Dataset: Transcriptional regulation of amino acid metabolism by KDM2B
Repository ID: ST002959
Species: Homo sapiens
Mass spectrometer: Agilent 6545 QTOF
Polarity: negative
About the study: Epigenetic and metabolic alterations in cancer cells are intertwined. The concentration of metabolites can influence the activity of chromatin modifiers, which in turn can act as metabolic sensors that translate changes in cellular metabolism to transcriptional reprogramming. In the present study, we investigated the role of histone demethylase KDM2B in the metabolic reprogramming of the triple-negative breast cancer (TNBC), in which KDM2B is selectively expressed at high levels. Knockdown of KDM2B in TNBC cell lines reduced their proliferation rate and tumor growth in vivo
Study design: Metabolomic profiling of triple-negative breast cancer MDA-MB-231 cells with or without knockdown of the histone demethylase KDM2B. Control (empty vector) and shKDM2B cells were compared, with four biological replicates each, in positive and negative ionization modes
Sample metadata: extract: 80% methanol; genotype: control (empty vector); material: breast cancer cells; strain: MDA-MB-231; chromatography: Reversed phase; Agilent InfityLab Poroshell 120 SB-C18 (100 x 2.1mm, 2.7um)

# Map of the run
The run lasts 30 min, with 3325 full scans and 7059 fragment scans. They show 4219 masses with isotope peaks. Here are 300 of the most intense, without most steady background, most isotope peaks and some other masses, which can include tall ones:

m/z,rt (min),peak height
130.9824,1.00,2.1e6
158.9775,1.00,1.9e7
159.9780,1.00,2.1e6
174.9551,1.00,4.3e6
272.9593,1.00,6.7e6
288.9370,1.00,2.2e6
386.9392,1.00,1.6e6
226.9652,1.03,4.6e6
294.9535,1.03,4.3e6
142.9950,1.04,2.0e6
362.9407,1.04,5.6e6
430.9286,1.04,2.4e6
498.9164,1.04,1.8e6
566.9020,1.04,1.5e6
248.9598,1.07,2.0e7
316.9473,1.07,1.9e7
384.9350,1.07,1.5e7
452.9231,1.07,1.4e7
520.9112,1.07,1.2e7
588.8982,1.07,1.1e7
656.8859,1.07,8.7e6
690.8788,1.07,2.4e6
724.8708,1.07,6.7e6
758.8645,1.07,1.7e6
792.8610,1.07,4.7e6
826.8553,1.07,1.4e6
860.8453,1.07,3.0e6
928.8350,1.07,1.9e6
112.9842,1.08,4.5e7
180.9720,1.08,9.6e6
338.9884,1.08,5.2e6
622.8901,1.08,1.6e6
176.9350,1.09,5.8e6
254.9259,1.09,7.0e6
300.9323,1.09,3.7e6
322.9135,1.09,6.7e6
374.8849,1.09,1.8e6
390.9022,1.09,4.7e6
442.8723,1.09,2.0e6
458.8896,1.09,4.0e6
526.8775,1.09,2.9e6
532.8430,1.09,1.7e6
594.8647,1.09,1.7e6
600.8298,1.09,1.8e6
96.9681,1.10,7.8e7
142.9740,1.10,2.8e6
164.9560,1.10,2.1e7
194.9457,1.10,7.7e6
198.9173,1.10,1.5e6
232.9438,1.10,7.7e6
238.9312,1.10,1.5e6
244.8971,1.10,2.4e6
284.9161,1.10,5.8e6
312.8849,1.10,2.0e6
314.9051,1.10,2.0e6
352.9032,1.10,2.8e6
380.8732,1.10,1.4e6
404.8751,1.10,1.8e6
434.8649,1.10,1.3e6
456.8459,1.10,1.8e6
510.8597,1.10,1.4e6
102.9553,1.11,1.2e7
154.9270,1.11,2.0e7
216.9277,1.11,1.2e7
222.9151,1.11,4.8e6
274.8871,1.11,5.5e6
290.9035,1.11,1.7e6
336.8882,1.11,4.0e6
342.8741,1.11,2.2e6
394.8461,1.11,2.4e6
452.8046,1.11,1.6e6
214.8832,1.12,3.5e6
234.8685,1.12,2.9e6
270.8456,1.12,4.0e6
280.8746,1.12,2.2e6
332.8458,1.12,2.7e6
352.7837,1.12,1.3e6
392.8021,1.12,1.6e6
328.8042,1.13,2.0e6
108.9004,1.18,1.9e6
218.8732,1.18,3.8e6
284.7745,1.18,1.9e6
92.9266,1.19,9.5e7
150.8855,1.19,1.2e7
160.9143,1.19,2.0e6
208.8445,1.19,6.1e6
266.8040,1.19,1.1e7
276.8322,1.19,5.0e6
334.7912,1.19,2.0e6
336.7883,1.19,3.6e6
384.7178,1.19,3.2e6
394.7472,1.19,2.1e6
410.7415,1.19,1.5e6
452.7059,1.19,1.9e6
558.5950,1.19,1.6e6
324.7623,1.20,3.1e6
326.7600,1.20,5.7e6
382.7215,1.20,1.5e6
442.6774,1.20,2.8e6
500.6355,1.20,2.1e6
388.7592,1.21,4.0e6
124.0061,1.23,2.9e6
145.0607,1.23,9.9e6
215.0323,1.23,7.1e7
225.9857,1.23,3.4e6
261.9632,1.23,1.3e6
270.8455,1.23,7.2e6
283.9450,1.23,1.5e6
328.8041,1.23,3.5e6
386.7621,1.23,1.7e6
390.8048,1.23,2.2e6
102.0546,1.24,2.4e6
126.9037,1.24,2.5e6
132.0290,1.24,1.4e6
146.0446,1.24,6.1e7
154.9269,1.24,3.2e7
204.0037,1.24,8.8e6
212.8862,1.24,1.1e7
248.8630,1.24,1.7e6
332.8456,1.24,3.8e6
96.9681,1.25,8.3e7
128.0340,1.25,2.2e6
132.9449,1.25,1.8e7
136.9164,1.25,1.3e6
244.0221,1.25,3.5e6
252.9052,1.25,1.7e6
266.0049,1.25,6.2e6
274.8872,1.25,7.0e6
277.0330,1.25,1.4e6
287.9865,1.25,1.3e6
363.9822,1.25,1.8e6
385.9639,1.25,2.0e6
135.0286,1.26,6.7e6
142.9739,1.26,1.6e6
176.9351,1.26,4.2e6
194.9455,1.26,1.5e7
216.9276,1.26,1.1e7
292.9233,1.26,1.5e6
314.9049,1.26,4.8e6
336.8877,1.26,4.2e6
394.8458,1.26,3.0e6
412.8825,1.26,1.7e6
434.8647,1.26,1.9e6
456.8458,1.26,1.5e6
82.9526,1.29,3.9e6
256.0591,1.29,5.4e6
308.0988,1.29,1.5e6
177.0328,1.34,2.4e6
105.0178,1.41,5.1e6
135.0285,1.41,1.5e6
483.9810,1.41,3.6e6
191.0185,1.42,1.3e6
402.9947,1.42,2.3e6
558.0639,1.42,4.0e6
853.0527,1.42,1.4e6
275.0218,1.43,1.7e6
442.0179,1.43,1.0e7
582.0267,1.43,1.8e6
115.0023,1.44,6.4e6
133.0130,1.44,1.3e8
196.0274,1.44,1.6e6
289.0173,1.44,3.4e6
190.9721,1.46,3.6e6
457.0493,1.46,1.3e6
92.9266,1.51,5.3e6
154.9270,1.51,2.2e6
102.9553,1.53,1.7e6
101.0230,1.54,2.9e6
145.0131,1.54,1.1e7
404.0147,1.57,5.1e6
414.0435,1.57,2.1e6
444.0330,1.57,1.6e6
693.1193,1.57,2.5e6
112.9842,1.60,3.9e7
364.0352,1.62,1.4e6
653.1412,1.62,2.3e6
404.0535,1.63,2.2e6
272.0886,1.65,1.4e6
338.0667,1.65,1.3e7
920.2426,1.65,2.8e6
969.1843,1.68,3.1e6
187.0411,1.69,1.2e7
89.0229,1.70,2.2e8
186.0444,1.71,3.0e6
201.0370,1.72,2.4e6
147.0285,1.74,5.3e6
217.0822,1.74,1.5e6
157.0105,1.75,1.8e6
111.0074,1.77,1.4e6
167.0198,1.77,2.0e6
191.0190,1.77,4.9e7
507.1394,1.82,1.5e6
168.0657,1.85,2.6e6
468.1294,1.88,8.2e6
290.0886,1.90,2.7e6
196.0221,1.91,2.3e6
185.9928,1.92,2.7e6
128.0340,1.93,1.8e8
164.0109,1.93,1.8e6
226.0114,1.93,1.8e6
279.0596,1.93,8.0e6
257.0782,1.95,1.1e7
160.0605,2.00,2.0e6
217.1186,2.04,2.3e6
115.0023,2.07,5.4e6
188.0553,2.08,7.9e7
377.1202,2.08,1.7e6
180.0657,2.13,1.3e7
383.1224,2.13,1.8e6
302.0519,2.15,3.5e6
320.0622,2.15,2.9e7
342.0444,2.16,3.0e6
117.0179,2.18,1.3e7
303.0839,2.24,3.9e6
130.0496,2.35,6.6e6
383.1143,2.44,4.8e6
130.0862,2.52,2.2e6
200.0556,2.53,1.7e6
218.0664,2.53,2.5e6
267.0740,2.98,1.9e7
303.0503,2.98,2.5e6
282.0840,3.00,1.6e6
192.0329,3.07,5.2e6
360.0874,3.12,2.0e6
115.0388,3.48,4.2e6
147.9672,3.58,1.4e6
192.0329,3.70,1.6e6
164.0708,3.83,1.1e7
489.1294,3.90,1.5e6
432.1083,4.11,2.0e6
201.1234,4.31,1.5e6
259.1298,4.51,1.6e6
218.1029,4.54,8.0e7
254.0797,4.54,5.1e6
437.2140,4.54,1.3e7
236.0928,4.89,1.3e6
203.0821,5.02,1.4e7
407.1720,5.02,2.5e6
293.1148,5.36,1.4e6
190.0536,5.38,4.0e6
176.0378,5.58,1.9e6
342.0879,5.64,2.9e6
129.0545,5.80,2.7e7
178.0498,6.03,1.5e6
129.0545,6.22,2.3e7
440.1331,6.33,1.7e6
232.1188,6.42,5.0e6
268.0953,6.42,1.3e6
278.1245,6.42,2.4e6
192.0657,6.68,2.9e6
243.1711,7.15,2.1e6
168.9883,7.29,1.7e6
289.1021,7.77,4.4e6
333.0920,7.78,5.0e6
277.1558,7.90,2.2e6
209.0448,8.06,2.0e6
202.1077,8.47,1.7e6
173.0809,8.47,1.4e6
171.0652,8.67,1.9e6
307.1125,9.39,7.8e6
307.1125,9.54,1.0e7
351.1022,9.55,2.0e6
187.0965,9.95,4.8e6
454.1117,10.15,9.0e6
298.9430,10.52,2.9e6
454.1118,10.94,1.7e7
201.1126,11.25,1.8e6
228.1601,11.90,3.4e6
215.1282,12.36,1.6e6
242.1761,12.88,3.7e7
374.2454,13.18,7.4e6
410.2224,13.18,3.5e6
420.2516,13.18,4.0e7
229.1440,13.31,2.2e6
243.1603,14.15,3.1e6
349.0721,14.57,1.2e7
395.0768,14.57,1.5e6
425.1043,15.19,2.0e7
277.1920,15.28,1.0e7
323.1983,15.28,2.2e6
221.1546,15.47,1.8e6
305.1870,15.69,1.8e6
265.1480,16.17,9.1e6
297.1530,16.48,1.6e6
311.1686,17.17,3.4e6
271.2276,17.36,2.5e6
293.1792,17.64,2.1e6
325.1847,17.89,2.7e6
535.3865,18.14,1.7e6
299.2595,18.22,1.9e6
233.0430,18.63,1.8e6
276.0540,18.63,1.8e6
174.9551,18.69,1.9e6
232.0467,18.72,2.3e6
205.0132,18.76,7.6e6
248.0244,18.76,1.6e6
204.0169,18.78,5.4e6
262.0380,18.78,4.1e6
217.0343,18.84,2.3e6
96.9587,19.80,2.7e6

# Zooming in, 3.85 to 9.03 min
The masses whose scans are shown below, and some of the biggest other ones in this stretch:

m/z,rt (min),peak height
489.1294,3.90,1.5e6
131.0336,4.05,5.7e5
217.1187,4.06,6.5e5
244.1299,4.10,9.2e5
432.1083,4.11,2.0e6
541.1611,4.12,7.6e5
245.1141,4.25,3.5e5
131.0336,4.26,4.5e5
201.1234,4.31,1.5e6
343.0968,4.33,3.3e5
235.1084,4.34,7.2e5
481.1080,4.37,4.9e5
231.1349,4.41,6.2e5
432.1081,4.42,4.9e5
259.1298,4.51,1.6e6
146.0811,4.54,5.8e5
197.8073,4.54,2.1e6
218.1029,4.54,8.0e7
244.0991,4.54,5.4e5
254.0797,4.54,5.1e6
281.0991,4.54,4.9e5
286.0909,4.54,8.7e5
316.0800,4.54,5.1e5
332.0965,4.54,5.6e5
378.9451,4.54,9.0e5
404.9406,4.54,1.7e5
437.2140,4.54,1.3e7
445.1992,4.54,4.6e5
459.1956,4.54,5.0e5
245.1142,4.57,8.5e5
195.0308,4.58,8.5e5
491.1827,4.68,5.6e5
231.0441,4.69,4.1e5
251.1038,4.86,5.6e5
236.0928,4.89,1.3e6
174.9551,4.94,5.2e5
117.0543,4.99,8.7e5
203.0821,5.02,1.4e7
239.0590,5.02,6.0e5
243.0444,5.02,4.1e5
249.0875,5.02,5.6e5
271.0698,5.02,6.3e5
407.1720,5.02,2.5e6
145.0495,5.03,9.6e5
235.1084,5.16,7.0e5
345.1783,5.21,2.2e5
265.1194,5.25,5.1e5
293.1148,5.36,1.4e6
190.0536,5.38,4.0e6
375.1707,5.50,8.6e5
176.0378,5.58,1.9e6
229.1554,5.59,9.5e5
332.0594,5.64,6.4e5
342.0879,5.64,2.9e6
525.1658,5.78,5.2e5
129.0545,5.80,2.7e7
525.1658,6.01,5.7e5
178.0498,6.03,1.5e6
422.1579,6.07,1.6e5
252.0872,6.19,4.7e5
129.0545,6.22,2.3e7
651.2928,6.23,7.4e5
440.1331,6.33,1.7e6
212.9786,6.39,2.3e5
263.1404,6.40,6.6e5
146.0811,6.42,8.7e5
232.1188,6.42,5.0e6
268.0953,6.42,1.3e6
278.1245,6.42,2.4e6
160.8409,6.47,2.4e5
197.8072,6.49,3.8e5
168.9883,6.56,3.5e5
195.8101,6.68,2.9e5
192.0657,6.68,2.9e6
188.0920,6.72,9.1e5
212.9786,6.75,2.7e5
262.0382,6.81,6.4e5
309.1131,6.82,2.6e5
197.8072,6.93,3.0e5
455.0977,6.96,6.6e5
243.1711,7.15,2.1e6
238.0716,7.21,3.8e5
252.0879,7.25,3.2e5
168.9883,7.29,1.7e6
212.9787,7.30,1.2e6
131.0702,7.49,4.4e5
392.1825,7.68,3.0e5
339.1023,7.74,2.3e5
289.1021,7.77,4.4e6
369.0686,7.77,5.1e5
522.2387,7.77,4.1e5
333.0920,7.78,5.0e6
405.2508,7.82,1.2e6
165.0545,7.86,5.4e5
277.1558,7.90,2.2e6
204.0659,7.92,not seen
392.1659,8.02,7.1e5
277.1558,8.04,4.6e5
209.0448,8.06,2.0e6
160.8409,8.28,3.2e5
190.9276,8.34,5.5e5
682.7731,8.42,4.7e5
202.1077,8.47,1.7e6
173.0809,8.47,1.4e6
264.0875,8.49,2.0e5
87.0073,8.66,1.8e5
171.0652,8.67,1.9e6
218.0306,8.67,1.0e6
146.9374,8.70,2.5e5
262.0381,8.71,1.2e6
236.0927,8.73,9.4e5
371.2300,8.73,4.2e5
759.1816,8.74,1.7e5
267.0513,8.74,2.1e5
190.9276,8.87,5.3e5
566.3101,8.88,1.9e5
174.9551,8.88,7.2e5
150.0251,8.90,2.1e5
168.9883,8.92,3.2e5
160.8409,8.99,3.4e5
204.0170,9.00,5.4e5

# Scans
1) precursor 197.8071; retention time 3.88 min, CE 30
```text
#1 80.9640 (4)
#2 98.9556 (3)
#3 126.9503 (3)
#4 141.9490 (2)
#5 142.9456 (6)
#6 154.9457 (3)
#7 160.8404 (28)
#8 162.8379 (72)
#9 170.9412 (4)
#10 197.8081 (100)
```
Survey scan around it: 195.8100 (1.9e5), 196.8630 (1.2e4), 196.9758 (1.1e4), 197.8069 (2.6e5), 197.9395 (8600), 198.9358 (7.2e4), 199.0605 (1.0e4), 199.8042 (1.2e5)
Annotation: Reads as inorganic or metal-containing ion. Confidence 0.80.

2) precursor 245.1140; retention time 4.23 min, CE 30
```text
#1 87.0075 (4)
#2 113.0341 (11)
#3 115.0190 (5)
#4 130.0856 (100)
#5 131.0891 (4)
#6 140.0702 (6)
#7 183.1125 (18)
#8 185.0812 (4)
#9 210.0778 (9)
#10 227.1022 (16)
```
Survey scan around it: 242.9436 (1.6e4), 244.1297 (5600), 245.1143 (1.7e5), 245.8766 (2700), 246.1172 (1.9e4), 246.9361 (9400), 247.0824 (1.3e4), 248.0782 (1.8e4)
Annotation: Ion C10H17N2O5-, likely [M-H]- of C10H18N2O5; structure open. Confidence 0.98. Likely class: Carboxylic acids and derivatives.
Assigned peaks:
227.1022 C10H15N2O4- loss of H2O
185.0812 C9H13O4- loss of CH4N2O
183.1125 C9H15N2O2- loss of CH2O3
140.0702 C7H10NO2-
130.0856 C6H12NO2-
113.0341 C4H5N2O2-
87.0075 C3H3O3-
Ranked candidates for C10H18N2O5 [M-H]-:
0.16 aspartylleucine, CC(C)CC(NC(=O)C(N)CC(=O)O)C(=O)O
0.14 Asp-Ile, CCC(C)C(NC(=O)C(N)CC(=O)O)C(=O)O
0.70 something else

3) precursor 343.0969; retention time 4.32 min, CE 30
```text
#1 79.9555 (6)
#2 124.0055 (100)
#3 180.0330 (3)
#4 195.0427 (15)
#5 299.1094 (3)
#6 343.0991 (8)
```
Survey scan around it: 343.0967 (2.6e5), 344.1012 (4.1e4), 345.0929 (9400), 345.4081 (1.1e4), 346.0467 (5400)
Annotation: Formula candidates: C16H16N4O3P-, score 0.08.

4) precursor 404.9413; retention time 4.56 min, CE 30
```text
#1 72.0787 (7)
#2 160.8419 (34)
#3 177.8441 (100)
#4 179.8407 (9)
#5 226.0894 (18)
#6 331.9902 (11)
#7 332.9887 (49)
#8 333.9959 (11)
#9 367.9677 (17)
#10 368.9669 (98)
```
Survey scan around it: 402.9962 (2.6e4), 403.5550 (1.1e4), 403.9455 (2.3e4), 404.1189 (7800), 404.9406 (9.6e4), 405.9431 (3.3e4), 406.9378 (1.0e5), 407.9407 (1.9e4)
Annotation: Reads as inorganic or metal-containing ion. Confidence 0.65.

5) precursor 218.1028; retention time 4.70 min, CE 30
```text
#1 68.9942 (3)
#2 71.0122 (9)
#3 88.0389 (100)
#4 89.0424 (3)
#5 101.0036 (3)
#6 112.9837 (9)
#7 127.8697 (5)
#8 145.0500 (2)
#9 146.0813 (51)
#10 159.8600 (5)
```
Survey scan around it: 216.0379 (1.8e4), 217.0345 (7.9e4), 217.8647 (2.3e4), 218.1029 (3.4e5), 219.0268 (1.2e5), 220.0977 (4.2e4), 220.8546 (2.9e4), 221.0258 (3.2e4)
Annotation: C9H17NO5, seen as [M-H]-; assigned to pantothenic acid, CC(C)(CO)C(O)C(=O)NCCC(=O)O. Confidence 0.95. Likely class: Organooxygen compounds.
Assigned peaks:
146.0813 C6H12NO3- loss of C3H4O2
88.0389 C3H6NO2-
Ranked candidates for C9H17NO5 [M-H]-:
0.95 pantothenic acid, CC(C)(CO)C(O)C(=O)NCCC(=O)O
0.05 something else

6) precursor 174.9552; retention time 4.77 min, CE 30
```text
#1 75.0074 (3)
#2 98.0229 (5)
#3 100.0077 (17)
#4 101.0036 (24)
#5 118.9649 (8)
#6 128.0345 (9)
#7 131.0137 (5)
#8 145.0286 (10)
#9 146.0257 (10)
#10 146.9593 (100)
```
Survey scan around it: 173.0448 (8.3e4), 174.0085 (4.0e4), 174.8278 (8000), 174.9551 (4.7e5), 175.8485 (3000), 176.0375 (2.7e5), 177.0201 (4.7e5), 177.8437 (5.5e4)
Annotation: Precursor loses CO to 146.9593.

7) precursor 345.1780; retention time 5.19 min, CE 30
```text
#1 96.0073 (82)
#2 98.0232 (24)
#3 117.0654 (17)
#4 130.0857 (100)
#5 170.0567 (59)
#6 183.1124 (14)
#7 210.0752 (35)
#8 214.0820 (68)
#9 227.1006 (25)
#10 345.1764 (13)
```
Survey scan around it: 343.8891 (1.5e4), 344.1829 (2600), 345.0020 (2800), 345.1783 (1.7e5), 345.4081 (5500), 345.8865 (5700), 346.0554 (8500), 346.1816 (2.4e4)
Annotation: Ion C14H25N4O6-, likely [M-H]- of C14H26N4O6; structure open. Confidence 1.00. Likely class: Polypeptides.
Assigned peaks:
345.1764 precursor
214.0820 C8H12N3O4-
210.0752 C10H12NO4-
183.1124 C9H15N2O2-
170.0567 C8H10O4-•
130.0857 C6H12NO2-
117.0654 C4H9N2O2-
98.0232 C4H4NO2-
Ranked candidates for C14H26N4O6 [M-H]-:
0.09 Thr-Asn-Leu, CC(C)CC(NC(=O)C(CC(N)=O)NC(=O)C(N)C(C)O)C(=O)O
0.05 Thr-Asn-Ile, CCC(C)C(NC(=O)C(CC(N)=O)NC(=O)C(N)C(C)O)C(=O)O
0.86 something else

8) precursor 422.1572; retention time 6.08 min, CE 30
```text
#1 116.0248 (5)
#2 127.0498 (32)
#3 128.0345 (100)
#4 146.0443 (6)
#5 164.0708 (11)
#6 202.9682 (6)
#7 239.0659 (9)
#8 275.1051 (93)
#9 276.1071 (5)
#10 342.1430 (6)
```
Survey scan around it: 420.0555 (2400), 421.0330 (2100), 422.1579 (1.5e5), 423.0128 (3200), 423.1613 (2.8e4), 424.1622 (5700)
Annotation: Ion C19H24N3O8-, likely [M-H]- of C19H25N3O8; structure open. Confidence 0.99. Likely class: Carboxylic acids and derivatives.
Assigned peaks:
342.1430 C18H20N3O4- loss of CH4O4
275.1051 C17H13N3O-•
239.0659 C10H11N2O5-
164.0708 C9H10NO2-
146.0443 C5H8NO4-
128.0345 C5H6NO3-
127.0498 C5H7N2O2-
Ranked candidates for C19H25N3O8 [M-H]-:
0.23 Glu-Glu-Phe, NC(CCC(=O)O)C(=O)NC(CCC(=O)O)C(=O)NC(Cc1ccccc1)C(=O)O
0.06 NC(CCC(=O)NC(CCC(=O)O)C(=O)NC(Cc1ccccc1)C(=O)O)C(=O)O (in silico)
0.71 something else

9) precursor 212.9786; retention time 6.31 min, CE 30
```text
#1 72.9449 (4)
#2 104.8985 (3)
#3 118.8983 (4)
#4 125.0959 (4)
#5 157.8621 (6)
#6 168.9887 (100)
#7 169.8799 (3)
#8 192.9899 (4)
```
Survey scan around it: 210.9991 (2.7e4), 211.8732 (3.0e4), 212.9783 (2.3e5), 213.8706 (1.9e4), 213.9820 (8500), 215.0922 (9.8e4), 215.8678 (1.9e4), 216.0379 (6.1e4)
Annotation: C4HF7O2, seen as [M-H]-; assigned to PFBA, O=C(O)C(F)(F)C(F)(F)C(F)(F)F. Confidence 0.95.
Assigned peaks:
168.9887 C3F7- loss of CO2
Ranked candidates for C4HF7O2 [M-H]-:
0.95 PFBA, O=C(O)C(F)(F)C(F)(F)C(F)(F)F
0.05 something else

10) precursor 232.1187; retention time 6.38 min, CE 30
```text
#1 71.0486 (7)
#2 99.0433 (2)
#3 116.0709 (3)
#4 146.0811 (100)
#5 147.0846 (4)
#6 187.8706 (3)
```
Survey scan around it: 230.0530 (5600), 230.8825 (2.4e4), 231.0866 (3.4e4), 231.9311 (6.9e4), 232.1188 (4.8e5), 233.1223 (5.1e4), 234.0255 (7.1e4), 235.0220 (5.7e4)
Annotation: Ion C10H18NO5-, likely [M-H]- of C10H19NO5; structure open. Confidence 0.98. Likely class: Carboxylic acids and derivatives.
Assigned peaks:
146.0811 C6H12NO3- loss of C4H6O2
Ranked candidates for C10H19NO5 [M-H]-:
0.45 Methyl pantothenate, COC(=O)CCNC(=O)C(O)C(C)(C)CO
0.05 CC(CNC(=O)C(O)C(C)(C)CO)C(=O)O
0.04 Hopantenic acid, CC(C)(CO)C(O)C(=O)NCCCC(=O)O
0.46 something else

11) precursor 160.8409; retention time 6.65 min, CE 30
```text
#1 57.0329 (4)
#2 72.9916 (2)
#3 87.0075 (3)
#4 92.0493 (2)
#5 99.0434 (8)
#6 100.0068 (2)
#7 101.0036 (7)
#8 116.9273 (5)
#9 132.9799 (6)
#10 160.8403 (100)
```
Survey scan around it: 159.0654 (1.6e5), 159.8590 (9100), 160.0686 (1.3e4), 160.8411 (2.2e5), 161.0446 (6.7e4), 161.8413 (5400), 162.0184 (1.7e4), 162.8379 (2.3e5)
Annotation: Reads as inorganic or metal-containing ion. A better scan would help confirm this. Confidence 0.78.

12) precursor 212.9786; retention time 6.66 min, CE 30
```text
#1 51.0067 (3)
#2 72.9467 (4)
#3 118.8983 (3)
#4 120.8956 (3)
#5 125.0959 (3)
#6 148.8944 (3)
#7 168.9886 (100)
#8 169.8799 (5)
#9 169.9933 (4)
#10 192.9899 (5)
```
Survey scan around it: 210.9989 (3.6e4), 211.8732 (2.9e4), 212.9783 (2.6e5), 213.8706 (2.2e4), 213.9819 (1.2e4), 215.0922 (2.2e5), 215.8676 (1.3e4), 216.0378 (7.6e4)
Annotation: C4HF7O2, seen as [M-H]-; assigned to PFBA, O=C(O)C(F)(F)C(F)(F)C(F)(F)F. Confidence 0.92.
Assigned peaks:
168.9886 C3F7- loss of CO2
Ranked candidates for C4HF7O2 [M-H]-:
0.92 PFBA, O=C(O)C(F)(F)C(F)(F)C(F)(F)F
0.08 something else

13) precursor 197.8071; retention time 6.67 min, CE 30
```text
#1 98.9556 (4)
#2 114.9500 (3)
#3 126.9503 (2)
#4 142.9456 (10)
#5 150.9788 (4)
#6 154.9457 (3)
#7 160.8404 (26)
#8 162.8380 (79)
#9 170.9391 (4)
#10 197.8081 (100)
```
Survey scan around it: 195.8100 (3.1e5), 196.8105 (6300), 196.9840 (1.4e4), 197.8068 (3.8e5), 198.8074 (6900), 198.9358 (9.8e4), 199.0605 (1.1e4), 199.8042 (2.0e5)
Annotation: Reads as inorganic or metal-containing ion. Confidence 0.80.

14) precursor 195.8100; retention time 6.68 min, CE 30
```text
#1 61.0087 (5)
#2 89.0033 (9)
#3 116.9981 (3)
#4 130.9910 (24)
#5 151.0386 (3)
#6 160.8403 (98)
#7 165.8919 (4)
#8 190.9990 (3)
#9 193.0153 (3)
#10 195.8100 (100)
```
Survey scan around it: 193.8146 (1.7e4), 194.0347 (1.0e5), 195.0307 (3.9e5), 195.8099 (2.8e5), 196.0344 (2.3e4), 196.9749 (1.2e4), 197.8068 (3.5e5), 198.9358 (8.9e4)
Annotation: Reads as inorganic or metal-containing ion. Confidence 0.80. The spectrum may be mixed.

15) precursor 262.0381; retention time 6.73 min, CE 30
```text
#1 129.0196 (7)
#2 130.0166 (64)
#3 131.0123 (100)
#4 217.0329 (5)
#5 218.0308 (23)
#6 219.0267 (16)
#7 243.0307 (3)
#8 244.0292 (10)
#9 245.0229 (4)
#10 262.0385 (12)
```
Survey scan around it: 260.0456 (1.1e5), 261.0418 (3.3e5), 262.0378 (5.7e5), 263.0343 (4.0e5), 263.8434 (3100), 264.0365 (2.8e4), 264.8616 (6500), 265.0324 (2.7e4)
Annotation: Reads as metal adduct ion. Confidence 0.60.

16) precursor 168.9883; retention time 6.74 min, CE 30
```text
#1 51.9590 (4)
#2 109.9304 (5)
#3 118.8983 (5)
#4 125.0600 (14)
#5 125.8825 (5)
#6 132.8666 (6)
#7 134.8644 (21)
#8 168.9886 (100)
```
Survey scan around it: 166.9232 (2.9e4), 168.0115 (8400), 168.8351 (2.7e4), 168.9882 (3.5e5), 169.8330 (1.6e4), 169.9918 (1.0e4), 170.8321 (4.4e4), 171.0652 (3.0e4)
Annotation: Reads as inorganic or metal-containing ion. Confidence 0.80.

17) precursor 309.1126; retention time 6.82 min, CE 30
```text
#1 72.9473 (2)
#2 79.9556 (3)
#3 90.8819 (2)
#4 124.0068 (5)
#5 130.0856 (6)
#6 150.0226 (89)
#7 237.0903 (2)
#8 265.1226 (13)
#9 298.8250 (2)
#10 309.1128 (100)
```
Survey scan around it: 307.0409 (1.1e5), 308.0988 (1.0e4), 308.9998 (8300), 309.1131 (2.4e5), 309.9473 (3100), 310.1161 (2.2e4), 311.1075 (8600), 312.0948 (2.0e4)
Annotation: Formula candidates: C14H18ClN4O2-, score 0.11.

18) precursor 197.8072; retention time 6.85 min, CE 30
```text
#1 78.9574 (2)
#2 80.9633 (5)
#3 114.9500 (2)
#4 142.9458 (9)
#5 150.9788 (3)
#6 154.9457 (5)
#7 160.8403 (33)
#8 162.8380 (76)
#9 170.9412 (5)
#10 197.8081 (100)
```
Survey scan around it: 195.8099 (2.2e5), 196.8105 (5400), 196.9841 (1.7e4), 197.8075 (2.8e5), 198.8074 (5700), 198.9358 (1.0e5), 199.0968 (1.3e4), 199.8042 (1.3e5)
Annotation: Reads as inorganic or metal-containing ion. Confidence 0.80.

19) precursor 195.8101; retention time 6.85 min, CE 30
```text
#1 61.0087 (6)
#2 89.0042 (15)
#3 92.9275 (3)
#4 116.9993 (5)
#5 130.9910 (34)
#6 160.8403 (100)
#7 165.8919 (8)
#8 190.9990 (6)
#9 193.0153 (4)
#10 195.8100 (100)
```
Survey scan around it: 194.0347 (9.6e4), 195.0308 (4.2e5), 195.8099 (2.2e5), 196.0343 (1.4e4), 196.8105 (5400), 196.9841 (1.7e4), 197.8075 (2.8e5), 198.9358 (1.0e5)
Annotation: Reads as inorganic or metal-containing ion. Confidence 0.80. The spectrum may be mixed.

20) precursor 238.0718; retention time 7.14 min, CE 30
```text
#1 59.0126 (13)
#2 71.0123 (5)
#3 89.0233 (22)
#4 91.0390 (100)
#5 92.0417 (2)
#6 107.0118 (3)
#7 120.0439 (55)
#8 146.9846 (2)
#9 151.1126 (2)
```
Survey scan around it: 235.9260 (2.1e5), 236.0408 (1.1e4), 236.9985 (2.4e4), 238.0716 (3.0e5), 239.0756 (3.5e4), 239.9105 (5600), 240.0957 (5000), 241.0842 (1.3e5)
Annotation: Formula C11H13NO5 ([M-H]-), rings plus double bonds: 6. No structure assigned.
Assigned peaks:
120.0439 C7H6NO-
91.0390 C3H7O3-
89.0233 C3H5O3-
71.0123 C3H3O2-
59.0126 C2H3O2-

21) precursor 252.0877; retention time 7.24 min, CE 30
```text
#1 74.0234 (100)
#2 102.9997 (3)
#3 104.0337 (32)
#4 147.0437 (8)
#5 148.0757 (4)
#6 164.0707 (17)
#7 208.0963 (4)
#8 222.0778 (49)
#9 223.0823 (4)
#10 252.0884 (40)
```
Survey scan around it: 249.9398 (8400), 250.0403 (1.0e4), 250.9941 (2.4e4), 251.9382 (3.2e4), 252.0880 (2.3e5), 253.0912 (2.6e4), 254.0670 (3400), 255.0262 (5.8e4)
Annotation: The ion is C12H14NO5-. Confidence 0.99. Likely class: Carboxylic acids and derivatives.
Assigned peaks:
252.0884 precursor
208.0963 C11H14NO3- loss of CO2
164.0707 C9H10NO2- loss of C3H4O3
147.0437 C9H7O2-
104.0337 C3H6NO3-
74.0234 C2H4NO2-

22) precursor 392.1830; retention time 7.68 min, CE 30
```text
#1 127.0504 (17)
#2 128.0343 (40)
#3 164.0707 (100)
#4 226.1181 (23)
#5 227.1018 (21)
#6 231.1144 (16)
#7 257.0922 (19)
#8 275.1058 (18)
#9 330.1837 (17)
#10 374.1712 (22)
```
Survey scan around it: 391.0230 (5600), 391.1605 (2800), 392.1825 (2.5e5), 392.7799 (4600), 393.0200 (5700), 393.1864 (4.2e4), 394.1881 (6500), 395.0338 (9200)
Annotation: The ion is C19H26N3O6-. Confidence 1.00.
Assigned peaks:
227.1018 C10H15N2O4-
226.1181 C10H16N3O3-
164.0707 C9H10NO2-
128.0343 C5H6NO3-
127.0504 C5H7N2O2-

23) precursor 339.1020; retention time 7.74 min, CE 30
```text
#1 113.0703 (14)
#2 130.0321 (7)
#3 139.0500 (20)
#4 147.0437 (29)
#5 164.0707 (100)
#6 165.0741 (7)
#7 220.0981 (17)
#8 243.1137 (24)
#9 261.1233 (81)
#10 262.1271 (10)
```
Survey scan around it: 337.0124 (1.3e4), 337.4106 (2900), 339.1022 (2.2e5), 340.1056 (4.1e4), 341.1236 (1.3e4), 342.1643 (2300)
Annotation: Ion C15H19N2O5S-, likely [M-H]- of C15H20N2O5S; structure open. Confidence 1.00. Likely class: Carboxylic acids and derivatives.
Assigned peaks:
164.0707 C9H10NO2-
147.0437 C9H7O2-
139.0500 C6H7N2O2-
130.0321 C5H8NOS-
113.0703 C5H9N2O-

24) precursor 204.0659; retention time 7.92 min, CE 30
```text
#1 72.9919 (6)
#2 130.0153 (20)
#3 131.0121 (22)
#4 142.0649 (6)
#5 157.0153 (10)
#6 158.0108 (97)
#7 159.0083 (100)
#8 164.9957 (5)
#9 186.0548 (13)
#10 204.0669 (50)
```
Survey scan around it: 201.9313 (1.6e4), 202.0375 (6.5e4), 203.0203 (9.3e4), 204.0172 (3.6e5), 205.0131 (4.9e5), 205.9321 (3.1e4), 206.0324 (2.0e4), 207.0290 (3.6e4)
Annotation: C11H11NO3, seen as [M-H]-; assigned to Indolelactic acid, O=C(O)C(O)Cc1c[nH]c2ccccc12. Confidence 0.90. Likely class: Indoles and derivatives.
Assigned peaks:
204.0669 precursor
186.0548 C11H8NO2- loss of H2O
142.0649 C10H8N- loss of CH2O3
72.9919 C2HO3-
Ranked candidates for C11H11NO3 [M-H]-:
0.90 Indolelactic acid, O=C(O)C(O)Cc1c[nH]c2ccccc12
0.10 something else

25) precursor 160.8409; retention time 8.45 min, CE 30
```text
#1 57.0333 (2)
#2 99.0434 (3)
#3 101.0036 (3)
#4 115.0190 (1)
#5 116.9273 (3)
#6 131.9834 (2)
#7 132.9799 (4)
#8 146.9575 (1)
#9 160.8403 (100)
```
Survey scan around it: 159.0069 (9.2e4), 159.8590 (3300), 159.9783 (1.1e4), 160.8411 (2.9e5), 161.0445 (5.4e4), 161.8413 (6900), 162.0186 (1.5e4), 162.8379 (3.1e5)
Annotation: Reads as inorganic or metal-containing ion. A better scan would help confirm this. Confidence 0.78.

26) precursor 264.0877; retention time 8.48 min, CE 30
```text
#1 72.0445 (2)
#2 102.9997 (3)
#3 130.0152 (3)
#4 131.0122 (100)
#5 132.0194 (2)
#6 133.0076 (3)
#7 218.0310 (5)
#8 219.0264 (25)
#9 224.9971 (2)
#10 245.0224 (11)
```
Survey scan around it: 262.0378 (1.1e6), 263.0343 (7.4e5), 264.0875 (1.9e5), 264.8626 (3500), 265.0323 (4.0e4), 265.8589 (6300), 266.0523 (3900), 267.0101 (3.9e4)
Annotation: Formula candidates: C13H14NO5-, score 0.83. If right, neutral C13H15NO5, [M-H]-.

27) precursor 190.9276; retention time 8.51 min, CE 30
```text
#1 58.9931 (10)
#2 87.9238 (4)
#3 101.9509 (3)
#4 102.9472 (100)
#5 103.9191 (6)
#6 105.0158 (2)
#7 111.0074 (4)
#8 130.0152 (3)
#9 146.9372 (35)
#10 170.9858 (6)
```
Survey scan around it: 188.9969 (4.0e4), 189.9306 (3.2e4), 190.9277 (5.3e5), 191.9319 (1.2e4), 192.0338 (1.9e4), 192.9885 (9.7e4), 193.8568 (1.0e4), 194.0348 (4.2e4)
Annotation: Reads as inorganic or metal-containing ion. Confidence 0.80.

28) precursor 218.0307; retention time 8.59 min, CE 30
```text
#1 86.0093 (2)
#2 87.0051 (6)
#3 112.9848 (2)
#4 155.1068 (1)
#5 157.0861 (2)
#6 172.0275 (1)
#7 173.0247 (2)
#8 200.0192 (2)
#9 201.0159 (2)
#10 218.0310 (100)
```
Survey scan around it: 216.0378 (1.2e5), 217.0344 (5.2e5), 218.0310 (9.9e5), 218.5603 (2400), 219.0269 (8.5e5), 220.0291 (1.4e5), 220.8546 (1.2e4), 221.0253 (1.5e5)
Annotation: Precursor loses H2O to 200.0192.

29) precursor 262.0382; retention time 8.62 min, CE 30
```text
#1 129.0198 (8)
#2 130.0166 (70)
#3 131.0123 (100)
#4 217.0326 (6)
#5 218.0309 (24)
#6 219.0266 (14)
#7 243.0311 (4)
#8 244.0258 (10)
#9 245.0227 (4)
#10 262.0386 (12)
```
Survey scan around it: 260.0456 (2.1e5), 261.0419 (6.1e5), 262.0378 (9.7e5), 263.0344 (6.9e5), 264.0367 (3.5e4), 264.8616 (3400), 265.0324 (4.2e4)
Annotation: Reads as metal adduct ion. Confidence 0.60.

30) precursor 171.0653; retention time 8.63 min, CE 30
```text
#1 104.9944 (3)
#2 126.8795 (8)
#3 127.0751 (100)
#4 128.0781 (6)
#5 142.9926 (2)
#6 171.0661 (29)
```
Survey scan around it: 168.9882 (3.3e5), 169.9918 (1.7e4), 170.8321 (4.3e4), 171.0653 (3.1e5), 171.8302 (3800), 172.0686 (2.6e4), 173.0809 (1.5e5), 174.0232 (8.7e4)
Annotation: Ion C8H11O4-, likely [M-H]- of C8H12O4; structure open. Confidence 0.99.
Assigned peaks:
171.0661 precursor
127.0751 C7H11O2- loss of CO2
Ranked candidates for C8H12O4 [M-H]-:
0.31 1,4-Cyclohexanedicarboxylic acid, O=C(O)C1CCC(C(=O)O)CC1
0.06 1,3-Cyclohexanedicarboxylic acid, O=C(O)C1CCCC(C(=O)O)C1
0.05 cyclohexane-1,1-dicarboxylic acid, O=C(O)C1(C(=O)O)CCCCC1
0.04 1,2-Cyclohexanedicarboxylic acid, O=C(O)C1CCCCC1C(=O)O
0.54 something else

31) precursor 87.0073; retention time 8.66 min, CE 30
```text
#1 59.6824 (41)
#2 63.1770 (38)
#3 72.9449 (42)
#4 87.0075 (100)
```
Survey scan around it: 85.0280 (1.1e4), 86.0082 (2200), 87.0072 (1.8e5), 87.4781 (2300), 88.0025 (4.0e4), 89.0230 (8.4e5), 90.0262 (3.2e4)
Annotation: Reads as inorganic or metal-containing ion. A better scan would help confirm this. Confidence 0.78.

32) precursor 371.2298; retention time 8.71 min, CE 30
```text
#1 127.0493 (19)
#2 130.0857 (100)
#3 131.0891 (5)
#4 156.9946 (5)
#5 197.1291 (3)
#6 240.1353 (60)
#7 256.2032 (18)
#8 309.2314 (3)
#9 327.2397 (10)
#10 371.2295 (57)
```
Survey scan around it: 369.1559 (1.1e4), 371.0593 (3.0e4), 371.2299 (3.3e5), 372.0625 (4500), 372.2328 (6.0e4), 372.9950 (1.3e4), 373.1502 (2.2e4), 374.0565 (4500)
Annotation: Formula candidates: C17H31N4O5-, score 0.10.

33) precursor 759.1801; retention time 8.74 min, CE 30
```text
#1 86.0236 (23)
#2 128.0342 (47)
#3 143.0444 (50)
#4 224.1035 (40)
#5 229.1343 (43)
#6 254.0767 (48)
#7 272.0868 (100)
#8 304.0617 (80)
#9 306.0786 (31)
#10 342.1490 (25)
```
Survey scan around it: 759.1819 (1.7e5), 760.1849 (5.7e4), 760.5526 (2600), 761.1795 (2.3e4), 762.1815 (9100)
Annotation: No confident match or formula.

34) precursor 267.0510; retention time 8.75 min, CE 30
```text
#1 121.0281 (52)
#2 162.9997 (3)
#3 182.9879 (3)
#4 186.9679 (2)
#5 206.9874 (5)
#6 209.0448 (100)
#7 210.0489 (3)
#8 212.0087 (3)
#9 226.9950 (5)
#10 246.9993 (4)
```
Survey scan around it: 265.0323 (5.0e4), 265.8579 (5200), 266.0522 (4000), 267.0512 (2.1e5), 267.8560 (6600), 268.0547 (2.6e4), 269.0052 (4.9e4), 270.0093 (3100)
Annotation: Ion C12H11O7-, likely [M-H]- of C12H12O7; structure open.

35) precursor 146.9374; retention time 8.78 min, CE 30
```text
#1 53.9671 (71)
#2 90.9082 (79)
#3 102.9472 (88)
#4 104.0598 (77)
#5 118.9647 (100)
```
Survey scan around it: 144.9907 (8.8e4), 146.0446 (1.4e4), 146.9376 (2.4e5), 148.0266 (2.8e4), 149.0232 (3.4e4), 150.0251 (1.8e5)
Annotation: Reads as inorganic or metal-containing ion. Confidence 0.65.

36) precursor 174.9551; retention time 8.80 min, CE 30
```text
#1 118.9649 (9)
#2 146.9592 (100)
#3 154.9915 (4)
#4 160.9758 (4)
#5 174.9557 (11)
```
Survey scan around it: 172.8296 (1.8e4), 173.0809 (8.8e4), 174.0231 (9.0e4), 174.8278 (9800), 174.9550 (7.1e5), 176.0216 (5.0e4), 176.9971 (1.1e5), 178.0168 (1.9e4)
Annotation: Probably not a sample metabolite as such: calcium adduct ion, CaC3H3O6-. A better scan would help confirm this. Confidence 0.81.

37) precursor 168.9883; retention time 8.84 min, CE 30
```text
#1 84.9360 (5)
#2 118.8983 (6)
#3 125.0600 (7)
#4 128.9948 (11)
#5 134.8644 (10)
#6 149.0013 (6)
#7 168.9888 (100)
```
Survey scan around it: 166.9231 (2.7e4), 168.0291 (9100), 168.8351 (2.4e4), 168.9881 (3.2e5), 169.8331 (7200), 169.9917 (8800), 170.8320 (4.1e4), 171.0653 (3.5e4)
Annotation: Reads as inorganic or metal-containing ion. A better scan would help confirm this. Confidence 0.78.

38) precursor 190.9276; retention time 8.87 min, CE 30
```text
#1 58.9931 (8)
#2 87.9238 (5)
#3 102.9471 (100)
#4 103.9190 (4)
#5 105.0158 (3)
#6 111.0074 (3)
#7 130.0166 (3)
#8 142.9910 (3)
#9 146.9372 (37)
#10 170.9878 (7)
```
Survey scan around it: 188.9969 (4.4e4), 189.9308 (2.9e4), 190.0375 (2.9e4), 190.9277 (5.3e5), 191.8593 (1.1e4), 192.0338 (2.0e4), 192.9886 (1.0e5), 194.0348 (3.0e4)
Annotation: Reads as inorganic or metal-containing ion. Confidence 0.80.

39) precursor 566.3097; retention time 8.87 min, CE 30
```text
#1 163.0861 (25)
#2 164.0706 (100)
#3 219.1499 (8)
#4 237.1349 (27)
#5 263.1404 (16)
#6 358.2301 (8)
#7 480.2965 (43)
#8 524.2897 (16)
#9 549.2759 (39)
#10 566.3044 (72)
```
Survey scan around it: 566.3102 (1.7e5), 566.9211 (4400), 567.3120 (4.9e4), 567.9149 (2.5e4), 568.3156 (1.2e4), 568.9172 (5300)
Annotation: Ion C29H40N7O5-, likely [M-H]- of C29H41N7O5; structure open. Confidence 0.95. Likely class: Polypeptides.
Assigned peaks:
566.3044 precursor
263.1404 C17H17N3-•
237.1349 C13H19NO3-•
164.0706 C9H10NO2-
163.0861 C9H11N2O-
Ranked candidates for C29H41N7O5 [M-H]-:
0.45 CC(C)C(NC(=O)C(CCCN=C(N)N)NC(=O)C(N)Cc1ccccc1)C(=O)NC(Cc1ccccc1)C(=O)O
0.55 something else

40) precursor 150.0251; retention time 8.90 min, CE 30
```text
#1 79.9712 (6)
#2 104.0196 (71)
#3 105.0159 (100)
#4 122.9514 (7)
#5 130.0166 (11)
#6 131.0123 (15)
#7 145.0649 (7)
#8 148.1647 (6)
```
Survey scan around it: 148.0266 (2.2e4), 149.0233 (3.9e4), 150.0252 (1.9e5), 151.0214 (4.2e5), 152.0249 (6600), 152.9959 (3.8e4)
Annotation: Precursor loses HF to 130.0166, CH2O2 to 104.0196.

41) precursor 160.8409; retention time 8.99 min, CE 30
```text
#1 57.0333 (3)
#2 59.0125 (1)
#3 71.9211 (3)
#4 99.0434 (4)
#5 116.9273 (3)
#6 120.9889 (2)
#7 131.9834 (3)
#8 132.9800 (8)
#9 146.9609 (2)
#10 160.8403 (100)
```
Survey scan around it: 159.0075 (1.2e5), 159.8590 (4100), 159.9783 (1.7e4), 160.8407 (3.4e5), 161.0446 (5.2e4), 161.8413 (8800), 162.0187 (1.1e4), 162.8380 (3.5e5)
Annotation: Reads as inorganic or metal-containing ion. Confidence 0.80.

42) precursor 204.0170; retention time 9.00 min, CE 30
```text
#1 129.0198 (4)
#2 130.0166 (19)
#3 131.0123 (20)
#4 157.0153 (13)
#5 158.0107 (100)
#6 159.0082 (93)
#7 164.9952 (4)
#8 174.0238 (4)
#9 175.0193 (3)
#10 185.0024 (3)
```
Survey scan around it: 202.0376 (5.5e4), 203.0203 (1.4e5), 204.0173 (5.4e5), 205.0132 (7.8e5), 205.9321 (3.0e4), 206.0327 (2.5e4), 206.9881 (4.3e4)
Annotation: Precursor loses CH2O2 to 158.0107, C2H2O3 to 130.0166.

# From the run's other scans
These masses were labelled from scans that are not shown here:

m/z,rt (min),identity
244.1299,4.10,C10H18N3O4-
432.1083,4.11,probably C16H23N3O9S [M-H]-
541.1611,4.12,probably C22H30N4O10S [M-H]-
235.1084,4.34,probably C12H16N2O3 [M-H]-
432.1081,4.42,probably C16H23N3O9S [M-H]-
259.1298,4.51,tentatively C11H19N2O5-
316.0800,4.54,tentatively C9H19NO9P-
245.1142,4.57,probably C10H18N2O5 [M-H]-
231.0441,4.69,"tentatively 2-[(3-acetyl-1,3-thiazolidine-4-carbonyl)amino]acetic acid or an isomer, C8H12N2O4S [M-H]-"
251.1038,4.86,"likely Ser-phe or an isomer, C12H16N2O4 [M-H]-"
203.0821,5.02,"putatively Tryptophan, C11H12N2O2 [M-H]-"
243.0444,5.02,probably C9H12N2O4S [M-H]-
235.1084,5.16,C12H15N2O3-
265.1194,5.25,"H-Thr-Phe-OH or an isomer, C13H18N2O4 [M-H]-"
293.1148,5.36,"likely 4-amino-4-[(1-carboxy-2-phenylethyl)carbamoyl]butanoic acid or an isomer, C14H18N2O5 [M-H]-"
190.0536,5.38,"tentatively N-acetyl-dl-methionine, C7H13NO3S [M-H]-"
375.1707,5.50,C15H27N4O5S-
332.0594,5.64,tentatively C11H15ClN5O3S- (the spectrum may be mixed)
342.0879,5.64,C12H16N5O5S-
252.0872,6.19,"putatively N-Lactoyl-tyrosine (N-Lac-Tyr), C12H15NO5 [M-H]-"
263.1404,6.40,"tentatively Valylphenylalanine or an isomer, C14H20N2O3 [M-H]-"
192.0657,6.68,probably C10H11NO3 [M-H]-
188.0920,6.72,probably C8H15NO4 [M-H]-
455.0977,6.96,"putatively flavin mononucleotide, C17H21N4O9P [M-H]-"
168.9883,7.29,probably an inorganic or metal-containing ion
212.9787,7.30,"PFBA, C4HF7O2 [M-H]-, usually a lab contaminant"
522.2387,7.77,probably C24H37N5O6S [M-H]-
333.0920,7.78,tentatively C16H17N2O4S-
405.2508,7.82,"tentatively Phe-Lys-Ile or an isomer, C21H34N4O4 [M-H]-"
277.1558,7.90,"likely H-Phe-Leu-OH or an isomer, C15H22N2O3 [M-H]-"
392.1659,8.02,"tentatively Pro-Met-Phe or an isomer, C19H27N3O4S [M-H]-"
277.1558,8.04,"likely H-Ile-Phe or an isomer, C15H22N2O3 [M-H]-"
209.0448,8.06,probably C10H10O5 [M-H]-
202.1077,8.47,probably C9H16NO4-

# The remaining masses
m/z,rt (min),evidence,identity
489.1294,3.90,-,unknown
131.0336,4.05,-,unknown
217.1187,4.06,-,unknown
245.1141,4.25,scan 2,probably C10H18N2O5 [M-H]-
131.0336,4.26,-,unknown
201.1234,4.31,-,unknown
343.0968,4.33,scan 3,unknown
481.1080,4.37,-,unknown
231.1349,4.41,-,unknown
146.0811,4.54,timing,probably an in-source fragment of the molecule that gives 218.1029 (pantothenic acid)
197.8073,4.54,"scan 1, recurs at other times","probably an inorganic or metal-containing ion (perhaps background, or a peak's tail)"
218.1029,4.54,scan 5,"pantothenic acid, C9H17NO5 [M-H]-"
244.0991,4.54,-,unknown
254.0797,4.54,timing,probably [M+Cl]- of the molecule that gives 218.1029 (pantothenic acid)
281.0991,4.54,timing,probably [M+NO3]- of the molecule that gives 218.1029 (pantothenic acid)
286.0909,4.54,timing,probably [M-H+HCOONa]- of the molecule that gives 218.1029 (pantothenic acid)
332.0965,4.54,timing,probably [M+CF3COO]- of the molecule that gives 218.1029 (pantothenic acid)
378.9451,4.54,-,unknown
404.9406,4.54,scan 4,probably an inorganic or metal-containing ion
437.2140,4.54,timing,probably [2M-H]- of the molecule that gives 218.1029 (pantothenic acid)
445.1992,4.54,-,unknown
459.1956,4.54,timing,probably [2M+Na-2H]- of the molecule that gives 218.1029 (pantothenic acid)
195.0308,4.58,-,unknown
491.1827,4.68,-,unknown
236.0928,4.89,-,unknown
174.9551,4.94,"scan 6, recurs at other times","unknown (perhaps background, or a peak's tail)"
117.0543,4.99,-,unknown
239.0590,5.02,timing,probably [M+Cl]- of the molecule that gives 203.0821 (putatively Tryptophan)
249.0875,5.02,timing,probably [M+HCOO]- of the molecule that gives 203.0821 (putatively Tryptophan)
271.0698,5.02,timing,probably [M-H+HCOONa]- of the molecule that gives 203.0821 (putatively Tryptophan)
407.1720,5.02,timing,probably [2M-H]- of the molecule that gives 203.0821 (putatively Tryptophan)
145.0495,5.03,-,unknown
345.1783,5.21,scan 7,probably C14H26N4O6 [M-H]-
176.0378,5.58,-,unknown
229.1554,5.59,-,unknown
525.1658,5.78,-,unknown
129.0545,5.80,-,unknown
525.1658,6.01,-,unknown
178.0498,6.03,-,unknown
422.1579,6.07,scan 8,probably C19H25N3O8 [M-H]-
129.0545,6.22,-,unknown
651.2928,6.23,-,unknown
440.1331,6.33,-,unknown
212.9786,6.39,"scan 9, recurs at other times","PFBA, C4HF7O2 [M-H]-, usually a lab contaminant (perhaps background, or a peak's tail)"
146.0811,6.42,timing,probably an in-source fragment of the molecule that gives 232.1188 (C10H19NO5)
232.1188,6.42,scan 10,probably C10H19NO5 [M-H]-
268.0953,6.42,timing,probably [M+Cl]- of the molecule that gives 232.1188 (C10H19NO5)
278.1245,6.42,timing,probably [M+HCOO]- of the molecule that gives 232.1188 (C10H19NO5)
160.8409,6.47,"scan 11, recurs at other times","probably an inorganic or metal-containing ion (perhaps background, or a peak's tail)"
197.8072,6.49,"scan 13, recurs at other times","probably an inorganic or metal-containing ion (perhaps background, or a peak's tail)"
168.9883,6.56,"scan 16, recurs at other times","probably an inorganic or metal-containing ion (perhaps background, or a peak's tail)"
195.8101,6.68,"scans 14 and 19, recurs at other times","probably an inorganic or metal-containing ion (perhaps background, or a peak's tail)"
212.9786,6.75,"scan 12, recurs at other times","PFBA, C4HF7O2 [M-H]-, usually a lab contaminant (perhaps background, or a peak's tail)"
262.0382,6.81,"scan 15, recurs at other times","probably a metal adduct ion (perhaps background, or a peak's tail)"
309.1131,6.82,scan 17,unknown
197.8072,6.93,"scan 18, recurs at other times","probably an inorganic or metal-containing ion (perhaps background, or a peak's tail)"
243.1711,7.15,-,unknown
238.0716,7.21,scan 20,probably C11H13NO5 [M-H]-
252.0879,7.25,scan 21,C12H14NO5-
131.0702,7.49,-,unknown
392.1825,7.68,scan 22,C19H26N3O6-
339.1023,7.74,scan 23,probably C15H20N2O5S [M-H]-
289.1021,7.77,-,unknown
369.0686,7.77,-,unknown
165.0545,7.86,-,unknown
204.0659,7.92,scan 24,"Indolelactic acid, C11H11NO3 [M-H]- (not in the survey scan, so doubtful)"
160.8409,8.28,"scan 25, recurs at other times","probably an inorganic or metal-containing ion (perhaps background, or a peak's tail)"
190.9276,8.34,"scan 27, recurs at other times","probably an inorganic or metal-containing ion (perhaps background, or a peak's tail)"
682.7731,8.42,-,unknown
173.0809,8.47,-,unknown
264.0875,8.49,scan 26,unknown
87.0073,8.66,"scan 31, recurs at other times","probably an inorganic or metal-containing ion (perhaps background, or a peak's tail)"
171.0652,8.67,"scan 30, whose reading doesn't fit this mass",unknown
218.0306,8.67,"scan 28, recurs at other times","unknown (perhaps background, or a peak's tail)"
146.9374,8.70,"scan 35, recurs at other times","probably an inorganic or metal-containing ion (perhaps background, or a peak's tail)"
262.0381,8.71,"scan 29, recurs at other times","probably a metal adduct ion (perhaps background, or a peak's tail)"
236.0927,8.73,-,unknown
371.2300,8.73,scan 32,unknown
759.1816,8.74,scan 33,unknown
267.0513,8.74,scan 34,probably C12H12O7 [M-H]-
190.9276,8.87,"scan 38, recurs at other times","probably an inorganic or metal-containing ion (perhaps background, or a peak's tail)"
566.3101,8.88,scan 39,probably C29H41N7O5 [M-H]-
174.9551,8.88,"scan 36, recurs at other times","probably a calcium adduct ion (perhaps background, or a peak's tail)"
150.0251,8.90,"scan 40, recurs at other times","unknown (perhaps background, or a peak's tail)"
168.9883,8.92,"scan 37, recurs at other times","probably an inorganic or metal-containing ion (perhaps background, or a peak's tail)"
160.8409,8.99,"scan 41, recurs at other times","probably an inorganic or metal-containing ion (perhaps background, or a peak's tail)"
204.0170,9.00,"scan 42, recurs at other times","unknown (perhaps background, or a peak's tail)"

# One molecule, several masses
- At 4.54 min, 8 masses probably come from one molecule, pantothenic acid (C9H17NO5): 218.1029 [M-H]-, 254.0797 [M+Cl]-, 281.0991 [M+NO3]-, 286.0909 [M-H+HCOONa]-, 332.0965 [M+CF3COO]-, 437.2140 [2M-H]-, 459.1956 [2M+Na-2H]- and 146.0811 fragment.
- At 5.02 min, 5 masses probably come from one molecule, putatively Tryptophan (C11H12N2O2): 203.0821 [M-H]-, 249.0875 [M+HCOO]-, 239.0590 [M+Cl]-, 271.0698 [M-H+HCOONa]- and 407.1720 [2M-H]-.
- At 6.42 min, 4 masses probably come from one molecule, C10H19NO5: 232.1188 [M-H]-, 278.1245 [M+HCOO]-, 268.0953 [M+Cl]- and 146.0811 fragment.